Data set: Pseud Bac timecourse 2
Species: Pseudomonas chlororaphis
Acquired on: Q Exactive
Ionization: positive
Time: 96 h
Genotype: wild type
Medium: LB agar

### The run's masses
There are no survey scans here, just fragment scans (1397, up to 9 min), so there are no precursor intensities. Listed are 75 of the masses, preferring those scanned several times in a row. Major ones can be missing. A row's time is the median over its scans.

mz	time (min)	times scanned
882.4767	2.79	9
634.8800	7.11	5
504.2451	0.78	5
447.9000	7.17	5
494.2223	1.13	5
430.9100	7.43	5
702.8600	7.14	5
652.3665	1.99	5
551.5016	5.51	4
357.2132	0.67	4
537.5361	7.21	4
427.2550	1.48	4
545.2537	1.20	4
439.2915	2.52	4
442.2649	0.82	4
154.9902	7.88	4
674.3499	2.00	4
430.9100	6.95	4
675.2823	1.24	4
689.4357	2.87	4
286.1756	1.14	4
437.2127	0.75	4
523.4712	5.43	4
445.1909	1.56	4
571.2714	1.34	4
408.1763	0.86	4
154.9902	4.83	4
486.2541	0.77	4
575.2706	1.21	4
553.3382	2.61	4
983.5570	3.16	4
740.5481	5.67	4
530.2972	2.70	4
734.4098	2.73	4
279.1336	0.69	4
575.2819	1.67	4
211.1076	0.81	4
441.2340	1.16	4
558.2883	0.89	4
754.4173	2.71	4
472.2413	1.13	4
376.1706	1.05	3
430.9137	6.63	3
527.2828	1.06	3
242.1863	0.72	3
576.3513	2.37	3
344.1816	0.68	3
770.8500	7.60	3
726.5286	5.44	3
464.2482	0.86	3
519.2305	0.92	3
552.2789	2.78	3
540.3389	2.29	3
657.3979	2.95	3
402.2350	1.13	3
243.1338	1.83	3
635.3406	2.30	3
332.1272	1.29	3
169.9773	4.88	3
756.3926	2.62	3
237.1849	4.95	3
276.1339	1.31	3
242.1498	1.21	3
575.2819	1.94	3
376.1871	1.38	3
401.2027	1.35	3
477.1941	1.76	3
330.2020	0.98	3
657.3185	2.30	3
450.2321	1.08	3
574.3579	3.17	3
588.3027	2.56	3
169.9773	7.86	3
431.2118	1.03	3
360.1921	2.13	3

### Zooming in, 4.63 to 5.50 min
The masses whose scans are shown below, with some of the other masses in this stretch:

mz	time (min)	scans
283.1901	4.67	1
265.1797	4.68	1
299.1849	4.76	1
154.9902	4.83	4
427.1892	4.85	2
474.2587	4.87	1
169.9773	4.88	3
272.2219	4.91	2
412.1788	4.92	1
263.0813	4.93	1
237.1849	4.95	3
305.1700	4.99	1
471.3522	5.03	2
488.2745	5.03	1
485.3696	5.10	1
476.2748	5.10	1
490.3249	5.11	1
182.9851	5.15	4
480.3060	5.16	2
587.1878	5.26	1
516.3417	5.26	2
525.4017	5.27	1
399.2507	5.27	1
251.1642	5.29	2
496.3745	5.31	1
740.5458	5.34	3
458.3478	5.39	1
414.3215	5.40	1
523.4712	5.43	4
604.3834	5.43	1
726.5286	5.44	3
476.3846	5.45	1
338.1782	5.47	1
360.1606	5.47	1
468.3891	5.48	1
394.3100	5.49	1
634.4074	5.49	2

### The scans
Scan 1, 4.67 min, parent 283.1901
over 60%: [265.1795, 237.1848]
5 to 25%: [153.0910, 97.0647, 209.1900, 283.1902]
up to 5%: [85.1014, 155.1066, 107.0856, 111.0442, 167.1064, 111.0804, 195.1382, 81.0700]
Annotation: C16H27O4+; most likely C16H26O4 as [M+H]+. No structure assigned. Estimated probability 1.00.
Fragment ions:
- 85.1014: C6H13+
- 97.0647: C6H9O+
- 153.0910: C9H13O2+
- 209.1900: C14H25O+ loss of C2H2O3
- 237.1848: C15H25O2+ loss of CH2O2
- 265.1795: C16H25O3+ loss of H2O
- 283.1902: C16H27O4+ (precursor)

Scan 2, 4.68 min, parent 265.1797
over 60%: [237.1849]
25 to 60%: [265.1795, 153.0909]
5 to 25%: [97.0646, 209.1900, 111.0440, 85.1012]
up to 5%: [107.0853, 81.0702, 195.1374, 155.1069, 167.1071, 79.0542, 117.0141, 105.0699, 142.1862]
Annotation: Appears at about the same time as scan 1, and together they fit one molecule, C16H26O4, as [M+H]+ there and [M+H-H2O]+ here. The ion is then C16H25O3+.
Fragment ions:
- 81.0702: C6H9+
- 85.1012: C6H13+
- 97.0646: C6H9O+
- 107.0853: C8H11+
- 111.0440: C6H7O2+
- 153.0909: C9H13O2+
- 209.1900: C14H25O+ loss of C2O2
- 237.1849: C15H25O2+ loss of CO
- 265.1795: C16H25O3+ (precursor)

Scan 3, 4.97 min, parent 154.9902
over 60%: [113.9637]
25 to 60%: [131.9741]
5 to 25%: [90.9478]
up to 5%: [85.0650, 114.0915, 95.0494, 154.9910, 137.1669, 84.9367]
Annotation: Probably not a sample metabolite as such: iron adduct ion, FeC4H7N2O+. Estimated probability 0.86.

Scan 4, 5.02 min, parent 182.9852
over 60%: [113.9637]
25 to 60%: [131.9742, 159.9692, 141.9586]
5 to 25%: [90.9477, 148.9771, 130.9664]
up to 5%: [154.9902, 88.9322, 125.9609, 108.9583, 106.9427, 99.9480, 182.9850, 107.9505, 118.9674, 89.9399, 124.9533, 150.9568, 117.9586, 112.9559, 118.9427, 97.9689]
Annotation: Likely inorganic or metal-containing ion. Estimated probability 0.80.

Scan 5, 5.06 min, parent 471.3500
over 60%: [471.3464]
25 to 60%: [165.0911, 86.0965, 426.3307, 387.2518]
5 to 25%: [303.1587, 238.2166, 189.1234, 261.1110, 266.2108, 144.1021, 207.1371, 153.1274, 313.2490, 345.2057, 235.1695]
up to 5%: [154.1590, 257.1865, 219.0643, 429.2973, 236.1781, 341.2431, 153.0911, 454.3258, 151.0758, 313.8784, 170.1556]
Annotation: By mass alone: 154.1590 C10H20N+, 153.1274 C10H17O+, 144.1021 C7H14NO2+, 86.0965 C5H12N+. No confident formula. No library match.

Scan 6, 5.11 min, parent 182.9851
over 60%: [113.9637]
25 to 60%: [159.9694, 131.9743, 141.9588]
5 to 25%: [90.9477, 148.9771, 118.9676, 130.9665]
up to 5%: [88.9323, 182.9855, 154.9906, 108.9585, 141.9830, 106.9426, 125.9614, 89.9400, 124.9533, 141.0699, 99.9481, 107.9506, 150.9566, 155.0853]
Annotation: Likely inorganic or metal-containing ion. Estimated probability 0.80.

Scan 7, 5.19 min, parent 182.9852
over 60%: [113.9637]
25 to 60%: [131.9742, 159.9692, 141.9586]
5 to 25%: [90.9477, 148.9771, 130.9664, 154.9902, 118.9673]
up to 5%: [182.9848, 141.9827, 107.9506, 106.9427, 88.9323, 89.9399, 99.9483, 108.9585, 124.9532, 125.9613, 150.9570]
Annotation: Likely inorganic or metal-containing ion. Estimated probability 0.80.

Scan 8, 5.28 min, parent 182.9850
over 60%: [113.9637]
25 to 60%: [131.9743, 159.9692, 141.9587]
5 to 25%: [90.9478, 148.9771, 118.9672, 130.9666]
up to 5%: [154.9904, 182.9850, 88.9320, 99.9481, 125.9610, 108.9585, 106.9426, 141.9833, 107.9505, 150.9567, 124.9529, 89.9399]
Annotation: Likely inorganic or metal-containing ion. Estimated probability 0.80.

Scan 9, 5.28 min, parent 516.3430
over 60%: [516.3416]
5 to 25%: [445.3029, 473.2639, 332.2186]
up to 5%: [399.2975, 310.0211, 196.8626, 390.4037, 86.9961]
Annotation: C27H47N3NaO5+; most likely C27H47N3O5 as [M+Na]+. No structure assigned. A better scan would help confirm this. Estimated probability 0.71.
Fragment ions:
- 86.9961: C3N2Na+
- 399.2975: C23H40N2NaO2+
- 445.3029: C24H42N2NaO4+ loss of C3H5NO
- 516.3416: C27H47N3NaO5+ (precursor)

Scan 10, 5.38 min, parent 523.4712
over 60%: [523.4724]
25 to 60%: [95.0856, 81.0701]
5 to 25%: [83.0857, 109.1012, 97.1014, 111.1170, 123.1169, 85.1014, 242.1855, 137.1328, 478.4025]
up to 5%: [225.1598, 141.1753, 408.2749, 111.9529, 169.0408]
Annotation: Best ion formula, uncertain: C33H63O4+. Estimated probability 0.66.
Fragment ions:
- 81.0701: C6H9+
- 83.0857: C6H11+
- 85.1014: C6H13+
- 95.0856: C7H11+
- 97.1014: C7H13+
- 109.1012: C8H13+
- 111.1170: C8H15+
- 123.1169: C9H15+
- 137.1328: C10H17+
- 523.4724: C33H63O4+ (precursor)

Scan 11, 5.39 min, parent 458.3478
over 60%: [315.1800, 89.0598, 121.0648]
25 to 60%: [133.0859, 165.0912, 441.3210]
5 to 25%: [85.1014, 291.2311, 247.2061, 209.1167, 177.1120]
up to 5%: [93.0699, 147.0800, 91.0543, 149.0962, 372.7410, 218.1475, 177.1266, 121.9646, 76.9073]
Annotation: C25H48NO6+; most likely C25H44O6 as [M+NH4]+. No structure assigned. Estimated probability 1.00.
Fragment ions:
- 85.1014: C6H13+
- 93.0699: C7H9+
- 121.0648: C8H9O+
- 165.0912: C10H13O2+
- 209.1167: C12H17O3+
- 247.2061: C17H27O+
- 315.1800: C16H27O6+
- 441.3210: C25H45O6+ loss of NH3
Possible structures for C25H44O6 [M+NH4]+ (probability):
- CCCCCCC(C)(C)c1ccc(OCCOCCOCCOCCOCCO)cc1: 0.28
- CCCCCCCCCc1ccc(OCCOCCOCCOCCOCCO)cc1: 0.14
- other: 0.58

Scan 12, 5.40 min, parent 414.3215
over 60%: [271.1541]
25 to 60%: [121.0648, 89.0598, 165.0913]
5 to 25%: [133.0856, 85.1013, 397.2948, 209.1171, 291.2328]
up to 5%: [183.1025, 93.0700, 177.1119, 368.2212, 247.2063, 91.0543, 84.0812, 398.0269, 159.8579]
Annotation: C23H44NO5+; most likely C23H40O5 as [M+NH4]+. No structure assigned. Estimated probability 1.00.
Fragment ions:
- 85.1013: C6H13+
- 93.0700: C7H9+
- 121.0648: C8H9O+
- 165.0913: C10H13O2+
- 183.1025: C10H15O3+
- 209.1171: C12H17O3+
- 271.1541: C14H23O5+
- 397.2948: C23H41O5+ loss of NH3

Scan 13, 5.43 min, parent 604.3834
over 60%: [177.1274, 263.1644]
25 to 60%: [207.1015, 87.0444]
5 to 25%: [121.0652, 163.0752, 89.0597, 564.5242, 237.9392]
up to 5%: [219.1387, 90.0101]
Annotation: Likely Cc1cc(CCC(=O)OCCOCCOCCOC(=O)CCc2cc(C)c(O)c(C(C)(C)C)c2)cc(C(C)(C)C)c1O (C34H50O8, [M+NH4]+). Estimated probability 0.84. Class: Benzene and substituted derivatives.
Fragment ions:
- 87.0444: C4H7O2+
- 121.0652: C8H9O+
- 163.0752: C10H11O2+
- 177.1274: C12H17O+ (*Cc1cc(C)c(O)c(C(C)(C)C)c1)
- 207.1015: C12H15O3+
- 219.1387: C14H19O2+ (*C(=O)CCc1cc(C)c(O)c(C(C)(C)C)c1)
- 263.1644: C16H23O3+ (*CCOC(=O)CCc1cc(C)c(O)c(C(C)(C)C)c1)
Possible structures for C34H50O8 [M+NH4]+ (probability):
- Cc1cc(CCC(=O)OCCOCCOCCOC(=O)CCc2cc(C)c(O)c(C(C)(C)C)c2)cc(C(C)(C)C)c1O: 0.84
- other: 0.16

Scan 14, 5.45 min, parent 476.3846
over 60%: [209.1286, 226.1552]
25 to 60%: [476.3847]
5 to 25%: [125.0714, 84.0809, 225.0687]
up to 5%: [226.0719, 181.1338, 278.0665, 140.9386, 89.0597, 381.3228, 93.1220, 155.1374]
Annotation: Tentative formulas, best first: C28H50N3O3+, score 0.63. Top candidate: [M+H]+ of C28H49N3O3. Under C28H50N3O3+: fragments: 226.1552 C11H20N3O2+, 209.1286 C11H17N2O2+, 125.0714 C6H9N2O+, 84.0809 C5H10N+. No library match.

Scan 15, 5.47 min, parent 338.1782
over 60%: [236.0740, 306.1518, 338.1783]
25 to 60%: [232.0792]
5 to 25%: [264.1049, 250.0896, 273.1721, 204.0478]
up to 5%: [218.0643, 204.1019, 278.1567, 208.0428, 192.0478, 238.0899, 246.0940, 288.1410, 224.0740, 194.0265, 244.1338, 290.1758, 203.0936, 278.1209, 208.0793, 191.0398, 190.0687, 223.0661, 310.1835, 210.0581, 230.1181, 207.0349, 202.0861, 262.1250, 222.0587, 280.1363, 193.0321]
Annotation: Neutral losses: CH4O to 306.1518. Tentative formulas, best first: C18H28NO3S+, score 0.47. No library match.

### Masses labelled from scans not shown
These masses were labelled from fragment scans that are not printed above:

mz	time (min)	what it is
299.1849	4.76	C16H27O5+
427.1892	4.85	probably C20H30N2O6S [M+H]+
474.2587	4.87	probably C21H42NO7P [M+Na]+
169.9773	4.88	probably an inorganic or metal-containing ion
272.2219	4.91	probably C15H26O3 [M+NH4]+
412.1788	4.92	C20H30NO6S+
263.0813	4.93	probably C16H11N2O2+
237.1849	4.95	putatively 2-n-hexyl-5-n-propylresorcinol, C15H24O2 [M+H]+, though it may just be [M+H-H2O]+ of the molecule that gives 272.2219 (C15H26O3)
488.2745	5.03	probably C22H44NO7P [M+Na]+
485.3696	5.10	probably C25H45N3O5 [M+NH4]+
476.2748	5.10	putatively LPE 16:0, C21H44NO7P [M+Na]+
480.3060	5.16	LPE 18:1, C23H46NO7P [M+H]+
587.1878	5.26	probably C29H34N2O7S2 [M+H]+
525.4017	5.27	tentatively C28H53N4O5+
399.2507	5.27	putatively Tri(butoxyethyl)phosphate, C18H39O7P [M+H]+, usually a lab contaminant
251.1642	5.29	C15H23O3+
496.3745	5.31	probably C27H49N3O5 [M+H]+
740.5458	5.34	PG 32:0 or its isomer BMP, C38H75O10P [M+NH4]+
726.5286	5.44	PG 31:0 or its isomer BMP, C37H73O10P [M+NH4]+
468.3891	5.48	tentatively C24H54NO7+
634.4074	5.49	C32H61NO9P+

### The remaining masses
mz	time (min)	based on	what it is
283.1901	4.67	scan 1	probably C16H26O4 [M+H]+
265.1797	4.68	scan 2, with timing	probably [M+H-H2O]+ of the molecule that gives 283.1901 (C16H26O4)
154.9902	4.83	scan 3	probably an iron adduct ion
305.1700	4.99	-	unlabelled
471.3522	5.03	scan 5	unlabelled
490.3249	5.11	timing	probably [M+Na]+ of the molecule that gives 485.3696 (C25H45N3O5)
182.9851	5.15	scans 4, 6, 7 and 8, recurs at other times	probably an inorganic or metal-containing ion (perhaps background, or a peak's tail)
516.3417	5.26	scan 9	probably C27H47N3O5 [M+Na]+
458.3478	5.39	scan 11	probably C25H44O6 [M+NH4]+
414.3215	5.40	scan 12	probably C23H40O5 [M+NH4]+
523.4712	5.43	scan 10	tentatively C33H63O4+
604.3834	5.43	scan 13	likely Cc1cc(CCC(=O)OCCOCCOCCOC(=O)CCc2cc(C)c(O)c(C(C)(C)C)c2)cc(C(C)(C)C)c1O, C34H50O8 [M+NH4]+, usually a lab contaminant
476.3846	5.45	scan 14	unlabelled
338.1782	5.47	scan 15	unlabelled
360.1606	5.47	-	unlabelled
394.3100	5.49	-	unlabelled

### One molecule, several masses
- At 4.67 min, 2 masses probably come from one molecule, C16H26O4: 283.1901 [M+H]+ and 265.1797 [M+H-H2O]+.
- At 5.10 min, 2 masses probably come from one molecule, C25H45N3O5: 485.3696 [M+NH4]+ and 490.3249 [M+Na]+.